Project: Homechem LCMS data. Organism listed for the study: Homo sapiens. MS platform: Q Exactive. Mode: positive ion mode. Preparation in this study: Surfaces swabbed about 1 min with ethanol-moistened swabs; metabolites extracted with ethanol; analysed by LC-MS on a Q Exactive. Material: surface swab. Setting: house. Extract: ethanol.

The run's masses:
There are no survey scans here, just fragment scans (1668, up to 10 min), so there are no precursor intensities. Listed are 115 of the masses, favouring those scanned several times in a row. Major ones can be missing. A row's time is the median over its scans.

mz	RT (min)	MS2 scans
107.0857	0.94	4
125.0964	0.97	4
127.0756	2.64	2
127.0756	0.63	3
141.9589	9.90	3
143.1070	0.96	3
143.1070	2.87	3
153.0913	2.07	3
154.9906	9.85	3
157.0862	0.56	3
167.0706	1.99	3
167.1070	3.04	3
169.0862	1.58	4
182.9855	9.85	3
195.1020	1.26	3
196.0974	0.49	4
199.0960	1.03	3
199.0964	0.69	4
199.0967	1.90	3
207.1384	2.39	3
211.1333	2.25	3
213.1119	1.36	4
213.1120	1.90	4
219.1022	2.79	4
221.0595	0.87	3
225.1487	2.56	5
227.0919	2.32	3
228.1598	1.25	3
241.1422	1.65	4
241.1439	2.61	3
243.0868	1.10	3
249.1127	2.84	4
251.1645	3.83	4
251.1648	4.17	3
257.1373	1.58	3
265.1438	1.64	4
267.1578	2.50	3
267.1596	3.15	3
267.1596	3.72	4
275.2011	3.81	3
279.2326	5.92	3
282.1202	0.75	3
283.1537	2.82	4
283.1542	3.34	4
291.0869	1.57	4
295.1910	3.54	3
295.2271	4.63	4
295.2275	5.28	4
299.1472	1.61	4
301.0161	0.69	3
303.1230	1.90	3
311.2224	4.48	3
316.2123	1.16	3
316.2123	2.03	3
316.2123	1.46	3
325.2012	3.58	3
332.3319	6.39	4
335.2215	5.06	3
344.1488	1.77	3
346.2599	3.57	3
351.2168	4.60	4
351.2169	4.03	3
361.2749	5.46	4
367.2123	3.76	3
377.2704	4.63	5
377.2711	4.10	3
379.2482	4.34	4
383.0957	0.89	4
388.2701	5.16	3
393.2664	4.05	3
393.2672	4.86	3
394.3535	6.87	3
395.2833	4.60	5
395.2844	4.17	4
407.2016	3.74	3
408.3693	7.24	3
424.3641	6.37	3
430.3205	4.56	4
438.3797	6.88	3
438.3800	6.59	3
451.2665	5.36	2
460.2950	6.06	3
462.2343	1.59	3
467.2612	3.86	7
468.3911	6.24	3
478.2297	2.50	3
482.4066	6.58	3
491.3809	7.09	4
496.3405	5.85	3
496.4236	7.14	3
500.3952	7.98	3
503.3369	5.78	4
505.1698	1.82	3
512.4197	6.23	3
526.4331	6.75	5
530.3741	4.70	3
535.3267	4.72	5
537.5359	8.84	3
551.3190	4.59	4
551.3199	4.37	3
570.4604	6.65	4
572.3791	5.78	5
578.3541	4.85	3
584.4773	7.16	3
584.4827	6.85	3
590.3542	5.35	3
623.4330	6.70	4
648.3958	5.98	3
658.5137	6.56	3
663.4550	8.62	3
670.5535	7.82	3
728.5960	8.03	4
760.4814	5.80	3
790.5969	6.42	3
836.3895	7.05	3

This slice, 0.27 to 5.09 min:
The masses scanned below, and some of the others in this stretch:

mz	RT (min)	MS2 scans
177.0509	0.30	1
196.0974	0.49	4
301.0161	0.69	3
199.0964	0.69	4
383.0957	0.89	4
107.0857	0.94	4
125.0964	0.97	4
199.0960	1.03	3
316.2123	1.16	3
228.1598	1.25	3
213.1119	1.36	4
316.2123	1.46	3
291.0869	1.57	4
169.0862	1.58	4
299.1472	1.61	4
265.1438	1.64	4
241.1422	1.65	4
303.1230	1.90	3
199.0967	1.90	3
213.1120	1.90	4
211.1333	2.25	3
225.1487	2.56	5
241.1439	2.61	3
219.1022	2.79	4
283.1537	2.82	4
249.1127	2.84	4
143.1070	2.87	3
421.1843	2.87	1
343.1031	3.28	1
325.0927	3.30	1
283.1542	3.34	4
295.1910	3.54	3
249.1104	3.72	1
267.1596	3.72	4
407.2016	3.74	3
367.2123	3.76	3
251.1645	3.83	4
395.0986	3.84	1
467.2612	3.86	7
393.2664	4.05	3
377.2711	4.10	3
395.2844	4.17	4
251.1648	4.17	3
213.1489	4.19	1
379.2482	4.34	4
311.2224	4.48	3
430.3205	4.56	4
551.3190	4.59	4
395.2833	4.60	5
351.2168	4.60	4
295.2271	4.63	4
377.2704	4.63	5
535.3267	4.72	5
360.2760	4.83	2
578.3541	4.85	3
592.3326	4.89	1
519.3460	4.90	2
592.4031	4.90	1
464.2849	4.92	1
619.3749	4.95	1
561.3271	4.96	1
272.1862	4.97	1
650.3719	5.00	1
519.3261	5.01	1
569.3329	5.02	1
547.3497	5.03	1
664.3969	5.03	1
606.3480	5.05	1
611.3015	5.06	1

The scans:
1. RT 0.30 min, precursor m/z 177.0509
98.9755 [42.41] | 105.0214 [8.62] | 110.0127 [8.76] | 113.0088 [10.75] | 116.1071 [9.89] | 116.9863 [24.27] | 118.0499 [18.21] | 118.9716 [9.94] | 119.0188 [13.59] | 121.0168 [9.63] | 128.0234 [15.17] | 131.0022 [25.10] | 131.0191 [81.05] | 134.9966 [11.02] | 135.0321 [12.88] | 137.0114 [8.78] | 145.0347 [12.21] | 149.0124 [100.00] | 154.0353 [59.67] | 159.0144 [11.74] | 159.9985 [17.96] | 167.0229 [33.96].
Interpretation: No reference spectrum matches. No formula scored well. Fragments with one fitting formula: 118.0499 C4H8NO3+.

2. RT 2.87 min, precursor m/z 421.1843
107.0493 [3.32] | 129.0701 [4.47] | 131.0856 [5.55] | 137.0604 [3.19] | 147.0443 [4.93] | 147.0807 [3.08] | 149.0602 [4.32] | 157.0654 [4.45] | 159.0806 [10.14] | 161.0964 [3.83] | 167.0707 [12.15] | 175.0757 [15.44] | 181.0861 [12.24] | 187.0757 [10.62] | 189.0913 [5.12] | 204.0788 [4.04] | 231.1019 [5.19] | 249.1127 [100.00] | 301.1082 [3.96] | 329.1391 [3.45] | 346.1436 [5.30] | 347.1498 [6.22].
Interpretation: [M+H]+ of C22H28O8; a weak lead is Lyoniresinol, COc1cc(C2c3c(cc(OC)c(O)c3OC)CC(CO)C2CO)cc(OC)c1O or something close to it.
Peak formulas, by exact mass:
- 129.0701 C10H9+
- 131.0856 C10H11+
- 147.0443 C9H7O2+
- 149.0602 C9H9O2+
- 157.0654 C11H9O+
- 159.0806 C11H11O+
- 167.0707 C9H11O3+
- 175.0757 C11H11O2+
- 181.0861 C10H13O3+
- 187.0757 C12H11O2+
- 189.0913 C12H13O2+
- 231.1019 C14H15O3+
- 249.1127 C14H17O4+
- 347.1498 C19H23O6+
Ranked candidates for C22H28O8 [M+H]+:
- Lyoniresinol, COc1cc(C2c3c(cc(OC)c(O)c3OC)CC(CO)C2CO)cc(OC)c1O (0.21)
- COc1cc(CC2COC(c3cc(OC)c(O)c(OC)c3)C2CO)cc(OC)c1O (0.04)
- other (0.75)

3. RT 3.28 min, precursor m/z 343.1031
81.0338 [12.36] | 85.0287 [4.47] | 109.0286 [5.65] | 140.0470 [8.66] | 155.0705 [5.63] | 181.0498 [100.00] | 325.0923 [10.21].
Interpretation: [M+H-H2O]+ of C15H20O10; a weak lead is COc1cc(C(=O)OCC2OC(O)C(O)C(O)C2O)cc(OC)c1O or something close to it. Likely class: Tannins.
Peak formulas, by exact mass:
- 81.0338 C5H5O+
- 85.0287 C4H5O2+
- 109.0286 C6H5O2+
- 155.0705 C8H11O3+
- 181.0498 C9H9O4+
- 325.0923 C15H17O8+

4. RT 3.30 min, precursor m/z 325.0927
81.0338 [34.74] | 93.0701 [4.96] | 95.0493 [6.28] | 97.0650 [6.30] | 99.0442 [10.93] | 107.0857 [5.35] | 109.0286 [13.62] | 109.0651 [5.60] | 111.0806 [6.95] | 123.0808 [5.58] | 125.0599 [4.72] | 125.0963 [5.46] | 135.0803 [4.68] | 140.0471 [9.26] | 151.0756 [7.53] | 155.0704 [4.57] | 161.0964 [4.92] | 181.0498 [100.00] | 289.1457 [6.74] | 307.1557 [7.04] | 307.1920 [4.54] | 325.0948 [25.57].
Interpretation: Appears at about the same time as scan 3, and the two masses fit one molecule, C15H20O10, as [M+H-H2O]+ there and [M+H-2H2O]+ here. That would make the ion C15H17O8+.
Peak formulas, by exact mass:
- 81.0338 C5H5O+
- 93.0701 C7H9+
- 95.0493 C6H7O+
- 97.0650 C6H9O+
- 99.0442 C5H7O2+
- 107.0857 C8H11+
- 109.0286 C6H5O2+
- 109.0651 C7H9O+
- 111.0806 C7H11O+
- 125.0599 C7H9O2+
- 151.0756 C9H11O2+
- 155.0704 C8H11O3+
- 161.0964 C11H13O+
- 181.0498 C9H9O4+
- 325.0948 C15H17O8+ (precursor)
Ranked candidates for C15H20O10 [M+H-2H2O]+:
- COc1cc(C(=O)OCC2OC(O)C(O)C(O)C2O)cc(OC)c1O (0.16)
- other (0.84)

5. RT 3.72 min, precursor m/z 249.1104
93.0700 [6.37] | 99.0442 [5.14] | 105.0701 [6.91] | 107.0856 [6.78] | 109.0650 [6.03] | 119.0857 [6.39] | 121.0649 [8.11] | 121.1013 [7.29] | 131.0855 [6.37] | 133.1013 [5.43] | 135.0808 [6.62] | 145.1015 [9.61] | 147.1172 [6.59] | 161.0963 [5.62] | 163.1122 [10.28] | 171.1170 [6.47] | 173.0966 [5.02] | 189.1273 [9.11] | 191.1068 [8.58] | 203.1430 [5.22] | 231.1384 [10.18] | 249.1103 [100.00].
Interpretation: C12H18NaO4+; most likely C12H18O4 as [M+Na]+. No structure assigned. Another ion of the same compound would help confirm this.
Peak formulas, by exact mass:
- 93.0700 C7H9+
- 99.0442 C5H7O2+
- 105.0701 C8H9+
- 107.0856 C8H11+
- 109.0650 C7H9O+
- 119.0857 C9H11+
- 121.0649 C8H9O+
- 131.0855 C10H11+
- 133.1013 C10H13+
- 145.1015 C11H13+
- 147.1172 C11H15+
- 161.0963 C11H13O+
- 163.1122 C11H15O+
- 173.0966 C12H13O+
- 191.1068 C12H15O2+
- 249.1103 C12H18NaO4+ (precursor)

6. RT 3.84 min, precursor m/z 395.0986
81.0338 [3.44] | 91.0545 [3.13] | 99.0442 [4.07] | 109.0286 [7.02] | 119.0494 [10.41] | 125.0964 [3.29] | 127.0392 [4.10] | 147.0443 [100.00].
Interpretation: Tentative composition C18H19O10+.
Peak formulas, by exact mass:
- 99.0442 C5H7O2+
- 109.0286 C6H5O2+
- 119.0494 C8H7O+
- 127.0392 C6H7O3+
- 147.0443 C9H7O2+

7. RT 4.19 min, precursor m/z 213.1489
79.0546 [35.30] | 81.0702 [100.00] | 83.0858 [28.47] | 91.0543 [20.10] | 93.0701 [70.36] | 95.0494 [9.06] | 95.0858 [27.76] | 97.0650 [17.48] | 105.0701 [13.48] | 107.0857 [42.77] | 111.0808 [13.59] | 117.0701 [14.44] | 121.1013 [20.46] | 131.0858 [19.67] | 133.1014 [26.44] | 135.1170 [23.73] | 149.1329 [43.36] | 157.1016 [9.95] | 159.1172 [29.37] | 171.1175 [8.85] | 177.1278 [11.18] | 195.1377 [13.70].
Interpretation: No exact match. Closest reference: Brassylic acid, O=C(O)CCCCCCCCCCCC(=O)O ([M+H-H2O]+ 227.1642), shifted by -14.0157 (-CH2). (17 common, 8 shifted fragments) That gives C12H21O3+. The scaffold is a hypothesis.
Peak formulas, by exact mass:
- 79.0546 C6H7+
- 81.0702 C6H9+
- 83.0858 C6H11+
- 91.0543 C7H7+
- 93.0701 C7H9+
- 95.0858 C7H11+
- 97.0650 C6H9O+
- 105.0701 C8H9+
- 107.0857 C8H11+
- 111.0808 C7H11O+
- 117.0701 C9H9+
- 131.0858 C10H11+
- 133.1014 C10H13+
- 135.1170 C10H15+
- 149.1329 C11H17+
- 159.1172 C12H15+
- 177.1278 C12H17O+
- 195.1377 C12H19O2+

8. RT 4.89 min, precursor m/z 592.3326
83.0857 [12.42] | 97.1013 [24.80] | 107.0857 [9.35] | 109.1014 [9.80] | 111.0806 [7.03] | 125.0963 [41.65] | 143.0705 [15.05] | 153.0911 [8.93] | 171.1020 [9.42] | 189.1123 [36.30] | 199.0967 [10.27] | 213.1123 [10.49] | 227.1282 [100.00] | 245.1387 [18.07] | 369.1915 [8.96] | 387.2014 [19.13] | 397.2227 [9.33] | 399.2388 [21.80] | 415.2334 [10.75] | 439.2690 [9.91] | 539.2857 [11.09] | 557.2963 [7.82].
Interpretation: Tentative composition C28H50NO12+.
Peak formulas, by exact mass:
- 83.0857 C6H11+
- 97.1013 C7H13+
- 107.0857 C8H11+
- 109.1014 C8H13+
- 111.0806 C7H11O+
- 143.0705 C7H11O3+
- 153.0911 C9H13O2+
- 171.1020 C9H15O3+
- 189.1123 C9H17O4+
- 199.0967 C10H15O4+
- 213.1123 C11H17O4+
- 227.1282 C12H19O4+
- 245.1387 C12H21O5+
- 369.1915 C19H29O7+
- 387.2014 C19H31O8+
- 397.2227 C21H33O7+
- 399.2388 C21H35O7+
- 415.2334 C21H35O8+
- 439.2690 C24H39O7+
- 539.2857 C28H43O10+
- 557.2963 C28H45O11+

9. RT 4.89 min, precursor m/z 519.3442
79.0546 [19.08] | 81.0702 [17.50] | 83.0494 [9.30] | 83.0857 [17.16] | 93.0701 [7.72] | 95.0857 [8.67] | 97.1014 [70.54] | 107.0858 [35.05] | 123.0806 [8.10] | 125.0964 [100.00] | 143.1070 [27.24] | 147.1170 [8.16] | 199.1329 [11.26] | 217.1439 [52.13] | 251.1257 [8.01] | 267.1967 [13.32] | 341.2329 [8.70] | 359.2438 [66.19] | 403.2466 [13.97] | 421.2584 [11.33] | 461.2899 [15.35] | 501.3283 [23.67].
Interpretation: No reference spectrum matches. No formula scored well. Fragments with one fitting formula: 147.1170 C11H15+, 143.1070 C8H15O2+, 107.0858 C8H11+, 97.1014 C7H13+, 95.0857 C7H11+, 93.0701 C7H9+, 83.0857 C6H11+, 83.0494 C5H7O+, 81.0702 C6H9+, 79.0546 C6H7+.

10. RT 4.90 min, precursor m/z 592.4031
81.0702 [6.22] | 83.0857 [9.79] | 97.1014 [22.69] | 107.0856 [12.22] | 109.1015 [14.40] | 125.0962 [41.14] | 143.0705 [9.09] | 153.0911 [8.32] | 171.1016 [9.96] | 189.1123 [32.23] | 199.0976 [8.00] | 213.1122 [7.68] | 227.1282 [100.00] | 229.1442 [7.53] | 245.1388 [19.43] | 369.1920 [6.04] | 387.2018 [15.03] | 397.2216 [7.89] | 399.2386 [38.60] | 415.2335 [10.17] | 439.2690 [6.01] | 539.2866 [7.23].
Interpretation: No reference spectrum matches. No formula scored well. Fragments with one fitting formula: 171.1016 C9H15O3+, 143.0705 C7H11O3+, 109.1015 C8H13+, 107.0856 C8H11+, 97.1014 C7H13+, 83.0857 C6H11+, 81.0702 C6H9+.

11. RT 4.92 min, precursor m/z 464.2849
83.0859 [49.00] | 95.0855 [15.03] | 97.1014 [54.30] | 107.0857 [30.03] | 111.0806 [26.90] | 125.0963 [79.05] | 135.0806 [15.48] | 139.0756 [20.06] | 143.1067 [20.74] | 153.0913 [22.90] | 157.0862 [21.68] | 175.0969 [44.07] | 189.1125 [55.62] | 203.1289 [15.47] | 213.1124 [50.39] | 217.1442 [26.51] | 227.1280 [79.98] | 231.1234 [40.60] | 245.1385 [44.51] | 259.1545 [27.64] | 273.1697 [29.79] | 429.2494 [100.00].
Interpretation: Tentative composition C22H42NO9+.
Peak formulas, by exact mass:
- 83.0859 C6H11+
- 95.0855 C7H11+
- 97.1014 C7H13+
- 107.0857 C8H11+
- 111.0806 C7H11O+
- 139.0756 C8H11O2+
- 143.1067 C8H15O2+
- 153.0913 C9H13O2+
- 157.0862 C8H13O3+
- 175.0969 C8H15O4+
- 189.1125 C9H17O4+
- 203.1289 C10H19O4+
- 213.1124 C11H17O4+
- 217.1442 C11H21O4+
- 227.1280 C12H19O4+
- 231.1234 C11H19O5+
- 245.1385 C12H21O5+
- 259.1545 C13H23O5+
- 273.1697 C14H25O5+
- 429.2494 C22H37O8+

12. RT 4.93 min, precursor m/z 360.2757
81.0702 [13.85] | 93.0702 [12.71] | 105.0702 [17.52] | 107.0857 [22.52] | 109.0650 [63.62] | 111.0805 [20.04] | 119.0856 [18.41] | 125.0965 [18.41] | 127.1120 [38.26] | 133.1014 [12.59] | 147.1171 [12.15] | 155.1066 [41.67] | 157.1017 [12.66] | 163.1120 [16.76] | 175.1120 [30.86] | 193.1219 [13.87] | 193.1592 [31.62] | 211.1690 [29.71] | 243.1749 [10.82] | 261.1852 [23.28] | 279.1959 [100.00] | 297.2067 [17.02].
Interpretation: Tentative composition C19H38NO5+. This spectrum alone may not be enough to confirm it.
Peak formulas, by exact mass:
- 81.0702 C6H9+
- 93.0702 C7H9+
- 105.0702 C8H9+
- 107.0857 C8H11+
- 109.0650 C7H9O+
- 111.0805 C7H11O+
- 119.0856 C9H11+
- 127.1120 C8H15O+
- 133.1014 C10H13+
- 147.1171 C11H15+
- 155.1066 C9H15O2+
- 157.1017 C12H13+
- 163.1120 C11H15O+
- 175.1120 C12H15O+
- 193.1219 C12H17O2+
- 193.1592 C13H21O+
- 211.1690 C13H23O2+
- 243.1749 C17H23O+
- 261.1852 C17H25O2+
- 279.1959 C17H27O3+
- 297.2067 C17H29O4+

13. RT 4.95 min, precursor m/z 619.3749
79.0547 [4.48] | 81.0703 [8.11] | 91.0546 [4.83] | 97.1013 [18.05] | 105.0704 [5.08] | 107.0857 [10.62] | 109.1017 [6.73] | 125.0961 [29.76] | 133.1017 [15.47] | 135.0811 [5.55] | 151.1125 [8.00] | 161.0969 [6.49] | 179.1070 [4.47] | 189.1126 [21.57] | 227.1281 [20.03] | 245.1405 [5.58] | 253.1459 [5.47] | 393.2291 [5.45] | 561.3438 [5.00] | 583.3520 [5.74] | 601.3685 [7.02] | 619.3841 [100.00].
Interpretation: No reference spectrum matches. Tentative formulas, best first: C37H51N2O6+, score 0.21. Mass differences fit 2 H2O to 583.3520. Fragments with one fitting formula: 151.1125 C10H15O+, 133.1017 C10H13+, 109.1017 C8H13+, 107.0857 C8H11+, 105.0704 C8H9+, 97.1013 C7H13+, 91.0546 C7H7+, 81.0703 C6H9+, 79.0547 C6H7+. Commonly read as 91.0546 (benzyl or tropylium), though other structures fit.

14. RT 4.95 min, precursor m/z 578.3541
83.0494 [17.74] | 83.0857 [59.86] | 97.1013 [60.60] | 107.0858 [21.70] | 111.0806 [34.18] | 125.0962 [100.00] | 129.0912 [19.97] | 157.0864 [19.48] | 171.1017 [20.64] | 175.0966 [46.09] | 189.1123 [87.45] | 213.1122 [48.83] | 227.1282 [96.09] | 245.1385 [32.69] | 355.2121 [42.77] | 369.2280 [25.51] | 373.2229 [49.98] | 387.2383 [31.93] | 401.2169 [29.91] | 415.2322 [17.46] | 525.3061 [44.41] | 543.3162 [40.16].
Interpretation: Tentative composition C28H52NO11+.
Peak formulas, by exact mass:
- 83.0494 C5H7O+
- 83.0857 C6H11+
- 97.1013 C7H13+
- 107.0858 C8H11+
- 111.0806 C7H11O+
- 129.0912 C7H13O2+
- 157.0864 C8H13O3+
- 171.1017 C9H15O3+
- 175.0966 C8H15O4+
- 189.1123 C9H17O4+
- 213.1122 C11H17O4+
- 227.1282 C12H19O4+
- 245.1385 C12H21O5+
- 355.2121 C19H31O6+
- 369.2280 C20H33O6+
- 373.2229 C19H33O7+
- 387.2383 C20H35O7+
- 401.2169 C20H33O8+
- 415.2322 C21H35O8+
- 525.3061 C28H45O9+
- 543.3162 C28H47O10+

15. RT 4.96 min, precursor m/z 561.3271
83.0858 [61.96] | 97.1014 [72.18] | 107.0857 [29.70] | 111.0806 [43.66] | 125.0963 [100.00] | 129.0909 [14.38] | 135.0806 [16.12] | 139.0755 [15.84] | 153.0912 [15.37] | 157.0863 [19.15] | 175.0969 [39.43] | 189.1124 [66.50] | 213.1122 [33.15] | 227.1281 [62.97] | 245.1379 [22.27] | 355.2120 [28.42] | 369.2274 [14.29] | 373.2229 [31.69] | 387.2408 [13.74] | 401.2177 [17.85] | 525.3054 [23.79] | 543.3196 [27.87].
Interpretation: Tentative composition C28H49O11+.
Peak formulas, by exact mass:
- 83.0858 C6H11+
- 97.1014 C7H13+
- 107.0857 C8H11+
- 111.0806 C7H11O+
- 129.0909 C7H13O2+
- 139.0755 C8H11O2+
- 153.0912 C9H13O2+
- 157.0863 C8H13O3+
- 175.0969 C8H15O4+
- 189.1124 C9H17O4+
- 213.1122 C11H17O4+
- 227.1281 C12H19O4+
- 245.1379 C12H21O5+
- 355.2120 C19H31O6+
- 369.2274 C20H33O6+
- 373.2229 C19H33O7+
- 401.2177 C20H33O8+
- 525.3054 C28H45O9+

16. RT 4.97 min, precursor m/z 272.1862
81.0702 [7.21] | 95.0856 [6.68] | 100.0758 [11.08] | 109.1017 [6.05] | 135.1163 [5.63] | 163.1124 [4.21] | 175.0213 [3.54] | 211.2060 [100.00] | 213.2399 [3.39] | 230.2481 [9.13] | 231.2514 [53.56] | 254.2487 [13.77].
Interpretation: Ion formula C14H26NO4+; adduct and structure open. This scan alone may not settle the call. Some main peaks are unassigned, so the spectrum may be mixed.

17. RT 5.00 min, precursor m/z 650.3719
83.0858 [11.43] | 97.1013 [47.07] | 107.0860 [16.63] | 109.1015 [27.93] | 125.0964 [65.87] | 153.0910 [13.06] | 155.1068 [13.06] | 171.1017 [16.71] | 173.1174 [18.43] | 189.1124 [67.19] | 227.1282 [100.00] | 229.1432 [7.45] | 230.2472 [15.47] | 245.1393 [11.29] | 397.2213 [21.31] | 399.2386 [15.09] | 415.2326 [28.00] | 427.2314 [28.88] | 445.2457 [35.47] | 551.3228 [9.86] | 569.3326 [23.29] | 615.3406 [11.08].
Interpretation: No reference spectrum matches. No formula scored well. Fragments with one fitting formula: 173.1174 C9H17O3+, 171.1017 C9H15O3+, 155.1068 C9H15O2+, 109.1015 C8H13+, 107.0860 C8H11+, 97.1013 C7H13+, 83.0858 C6H11+.

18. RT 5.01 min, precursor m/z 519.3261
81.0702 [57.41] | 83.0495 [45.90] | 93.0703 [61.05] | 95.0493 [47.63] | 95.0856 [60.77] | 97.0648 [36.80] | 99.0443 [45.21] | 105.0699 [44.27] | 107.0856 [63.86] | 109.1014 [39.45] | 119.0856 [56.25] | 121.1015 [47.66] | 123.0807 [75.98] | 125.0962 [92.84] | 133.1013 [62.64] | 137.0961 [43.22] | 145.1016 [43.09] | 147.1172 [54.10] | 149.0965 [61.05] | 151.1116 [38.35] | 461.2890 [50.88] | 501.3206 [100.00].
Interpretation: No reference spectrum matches. No formula scored well. Fragments with one fitting formula: 149.0965 C10H13O+, 147.1172 C11H15+, 145.1016 C11H13+, 137.0961 C9H13O+, 133.1013 C10H13+, 119.0856 C9H11+, 109.1014 C8H13+, 107.0856 C8H11+, 105.0699 C8H9+, 99.0443 C5H7O2+, 97.0648 C6H9O+, 95.0856 C7H11+, 95.0493 C6H7O+, 93.0703 C7H9+, 83.0495 C5H7O+, 81.0702 C6H9+.

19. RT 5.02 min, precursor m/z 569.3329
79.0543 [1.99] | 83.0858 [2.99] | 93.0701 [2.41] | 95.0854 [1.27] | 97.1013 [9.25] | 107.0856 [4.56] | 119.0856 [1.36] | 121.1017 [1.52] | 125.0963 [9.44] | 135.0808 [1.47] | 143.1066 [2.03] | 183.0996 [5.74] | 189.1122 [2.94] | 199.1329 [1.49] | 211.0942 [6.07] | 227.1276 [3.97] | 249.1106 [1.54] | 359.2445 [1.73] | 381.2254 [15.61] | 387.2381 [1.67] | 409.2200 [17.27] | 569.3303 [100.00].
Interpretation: Tentative composition C28H50NaO10+.
Peak formulas, by exact mass:
- 79.0543 C6H7+
- 83.0858 C6H11+
- 93.0701 C7H9+
- 95.0854 C7H11+
- 97.1013 C7H13+
- 107.0856 C8H11+
- 119.0856 C9H11+
- 143.1066 C8H15O2+
- 183.0996 C8H16NaO3+
- 189.1122 C9H17O4+
- 199.1329 C11H19O3+
- 211.0942 C9H16NaO4+
- 227.1276 C12H19O4+
- 249.1106 C12H18NaO4+
- 359.2445 C19H35O6+
- 381.2254 C19H34NaO6+
- 387.2381 C20H35O7+
- 409.2200 C20H34NaO7+
- 569.3303 C28H50NaO10+ (precursor)

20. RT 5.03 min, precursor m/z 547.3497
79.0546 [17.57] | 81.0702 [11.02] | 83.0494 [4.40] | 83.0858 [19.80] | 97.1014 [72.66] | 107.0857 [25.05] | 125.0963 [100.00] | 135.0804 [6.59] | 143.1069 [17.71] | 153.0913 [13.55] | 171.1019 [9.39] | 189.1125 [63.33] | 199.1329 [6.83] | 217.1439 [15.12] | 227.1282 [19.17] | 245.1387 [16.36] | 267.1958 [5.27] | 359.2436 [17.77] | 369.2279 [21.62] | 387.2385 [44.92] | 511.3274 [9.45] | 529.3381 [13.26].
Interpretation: C28H51O10+; most likely C28H50O10 as [M+H]+. No structure assigned.
Peak formulas, by exact mass:
- 79.0546 C6H7+
- 81.0702 C6H9+
- 83.0494 C5H7O+
- 83.0858 C6H11+
- 97.1014 C7H13+
- 107.0857 C8H11+
- 143.1069 C8H15O2+
- 153.0913 C9H13O2+
- 171.1019 C9H15O3+
- 189.1125 C9H17O4+
- 199.1329 C11H19O3+
- 217.1439 C11H21O4+
- 227.1282 C12H19O4+
- 245.1387 C12H21O5+
- 267.1958 C16H27O3+
- 359.2436 C19H35O6+
- 369.2279 C20H33O6+
- 387.2385 C20H35O7+
- 511.3274 C28H47O8+
- 529.3381 C28H49O9+

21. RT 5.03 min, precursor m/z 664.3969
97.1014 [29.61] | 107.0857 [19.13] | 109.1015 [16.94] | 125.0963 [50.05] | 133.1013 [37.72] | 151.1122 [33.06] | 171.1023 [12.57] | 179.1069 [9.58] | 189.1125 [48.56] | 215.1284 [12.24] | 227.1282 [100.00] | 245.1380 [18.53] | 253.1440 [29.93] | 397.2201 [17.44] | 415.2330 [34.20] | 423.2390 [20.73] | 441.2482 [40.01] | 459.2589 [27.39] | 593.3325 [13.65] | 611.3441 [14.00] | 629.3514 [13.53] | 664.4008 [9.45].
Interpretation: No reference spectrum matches. Tentative formulas, best first: C38H54N3O7+, score 0.12. Fragments with one fitting formula: 171.1023 C9H15O3+, 151.1122 C10H15O+, 133.1013 C10H13+, 109.1015 C8H13+, 107.0857 C8H11+, 97.1014 C7H13+.

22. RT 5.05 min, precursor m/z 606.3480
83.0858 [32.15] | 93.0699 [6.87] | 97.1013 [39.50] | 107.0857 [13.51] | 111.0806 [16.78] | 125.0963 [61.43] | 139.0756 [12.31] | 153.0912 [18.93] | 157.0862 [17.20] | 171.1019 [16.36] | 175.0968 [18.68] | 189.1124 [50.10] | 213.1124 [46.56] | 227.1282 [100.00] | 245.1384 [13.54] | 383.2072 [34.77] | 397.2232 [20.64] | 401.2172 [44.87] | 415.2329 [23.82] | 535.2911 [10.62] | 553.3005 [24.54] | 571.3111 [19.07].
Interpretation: Tentative composition C29H52NO12+.
Peak formulas, by exact mass:
- 83.0858 C6H11+
- 93.0699 C7H9+
- 97.1013 C7H13+
- 107.0857 C8H11+
- 111.0806 C7H11O+
- 139.0756 C8H11O2+
- 153.0912 C9H13O2+
- 157.0862 C8H13O3+
- 171.1019 C9H15O3+
- 175.0968 C8H15O4+
- 189.1124 C9H17O4+
- 213.1124 C11H17O4+
- 227.1282 C12H19O4+
- 245.1384 C12H21O5+
- 383.2072 C20H31O7+
- 397.2232 C21H33O7+
- 401.2172 C20H33O8+
- 415.2329 C21H35O8+
- 535.2911 C29H43O9+
- 553.3005 C29H45O10+
- 571.3111 C29H47O11+

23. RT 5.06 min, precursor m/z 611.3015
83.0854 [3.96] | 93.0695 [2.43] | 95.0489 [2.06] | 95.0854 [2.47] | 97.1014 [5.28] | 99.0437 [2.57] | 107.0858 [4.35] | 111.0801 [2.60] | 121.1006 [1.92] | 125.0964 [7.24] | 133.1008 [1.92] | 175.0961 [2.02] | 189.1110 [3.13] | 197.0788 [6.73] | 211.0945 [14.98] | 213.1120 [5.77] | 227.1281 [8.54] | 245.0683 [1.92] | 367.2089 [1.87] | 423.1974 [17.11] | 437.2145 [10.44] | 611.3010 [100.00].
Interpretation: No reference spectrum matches. No formula scored well. Fragments with one fitting formula: 107.0858 C8H11+, 97.1014 C7H13+, 95.0854 C7H11+, 95.0489 C6H7O+, 93.0695 C7H9+, 83.0854 C6H11+.

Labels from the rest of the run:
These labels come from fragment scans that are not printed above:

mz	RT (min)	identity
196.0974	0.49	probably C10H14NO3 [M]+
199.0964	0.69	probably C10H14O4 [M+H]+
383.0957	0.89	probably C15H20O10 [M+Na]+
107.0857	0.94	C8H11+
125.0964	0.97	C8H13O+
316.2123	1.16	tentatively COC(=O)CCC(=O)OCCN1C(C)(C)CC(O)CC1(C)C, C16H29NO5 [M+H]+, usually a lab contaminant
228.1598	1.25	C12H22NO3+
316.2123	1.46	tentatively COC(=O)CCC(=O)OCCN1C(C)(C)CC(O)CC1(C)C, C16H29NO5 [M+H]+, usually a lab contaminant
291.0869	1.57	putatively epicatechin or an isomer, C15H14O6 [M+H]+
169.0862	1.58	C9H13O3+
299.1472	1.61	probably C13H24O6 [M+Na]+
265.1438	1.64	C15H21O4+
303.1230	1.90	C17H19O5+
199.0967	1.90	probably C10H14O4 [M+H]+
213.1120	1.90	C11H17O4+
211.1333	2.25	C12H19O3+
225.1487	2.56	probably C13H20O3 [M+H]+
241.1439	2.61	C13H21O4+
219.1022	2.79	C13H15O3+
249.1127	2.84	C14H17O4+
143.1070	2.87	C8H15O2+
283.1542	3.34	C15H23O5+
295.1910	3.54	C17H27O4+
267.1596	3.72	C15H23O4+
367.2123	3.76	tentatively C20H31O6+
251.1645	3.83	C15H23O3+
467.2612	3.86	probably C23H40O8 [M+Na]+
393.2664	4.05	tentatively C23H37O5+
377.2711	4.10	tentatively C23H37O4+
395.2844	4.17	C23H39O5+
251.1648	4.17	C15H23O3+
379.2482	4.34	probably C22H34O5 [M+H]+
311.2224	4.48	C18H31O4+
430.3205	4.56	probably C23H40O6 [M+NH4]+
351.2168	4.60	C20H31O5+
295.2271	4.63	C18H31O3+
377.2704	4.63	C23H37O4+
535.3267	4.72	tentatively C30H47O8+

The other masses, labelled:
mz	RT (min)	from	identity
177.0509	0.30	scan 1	not assigned
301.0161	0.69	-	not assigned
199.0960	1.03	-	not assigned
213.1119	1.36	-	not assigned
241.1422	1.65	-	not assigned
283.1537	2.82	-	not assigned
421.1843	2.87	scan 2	tentatively Lyoniresinol or an isomer, C22H28O8 [M+H]+
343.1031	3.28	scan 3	tentatively COc1cc(C(=O)OCC2OC(O)C(O)C(O)C2O)cc(OC)c1O or an isomer, C15H20O10 [M+H-H2O]+
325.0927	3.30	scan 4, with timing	probably [M+H-2H2O]+ of the molecule that gives 343.1031 (tentatively COc1cc(C(=O)OCC2OC(O)C(O)C(O)C2O)cc(OC)c1O or an isomer)
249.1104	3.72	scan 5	probably C12H18O4 [M+Na]+
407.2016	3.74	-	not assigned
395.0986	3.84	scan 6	tentatively C18H19O10+
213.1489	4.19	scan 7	C12H21O3+
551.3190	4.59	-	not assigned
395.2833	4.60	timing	probably [M+H-H2O]+ of the molecule that gives 430.3205 (C23H40O6)
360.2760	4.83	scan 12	tentatively C19H38NO5+
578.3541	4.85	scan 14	tentatively C28H52NO11+
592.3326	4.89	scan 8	tentatively C28H50NO12+
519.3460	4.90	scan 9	not assigned
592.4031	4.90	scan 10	not assigned
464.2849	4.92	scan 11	tentatively C22H42NO9+
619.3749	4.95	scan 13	not assigned
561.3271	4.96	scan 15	tentatively C28H49O11+
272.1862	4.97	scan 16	probably C14H26NO4+ (the spectrum may be mixed)
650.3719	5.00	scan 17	not assigned
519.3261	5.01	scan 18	not assigned
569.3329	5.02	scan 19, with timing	probably [M+Na]+ of the molecule that gives 547.3497 (C28H50O10)
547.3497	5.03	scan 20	probably C28H50O10 [M+H]+
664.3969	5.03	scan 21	not assigned
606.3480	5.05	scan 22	tentatively C29H52NO12+
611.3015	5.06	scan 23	not assigned

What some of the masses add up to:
- At 3.28 min, 2 masses probably come from one molecule, tentatively COc1cc(C(=O)OCC2OC(O)C(O)C(O)C2O)cc(OC)c1O or an isomer (C15H20O10): 343.1031 [M+H-H2O]+ and 325.0927 [M+H-2H2O]+.
- At 4.56 min, 2 masses probably come from one molecule, C23H40O6: 430.3205 [M+NH4]+ and 395.2833 [M+H-H2O]+.
- At 5.03 min, 2 masses probably come from one molecule, C28H50O10: 547.3497 [M+H]+ and 569.3329 [M+Na]+.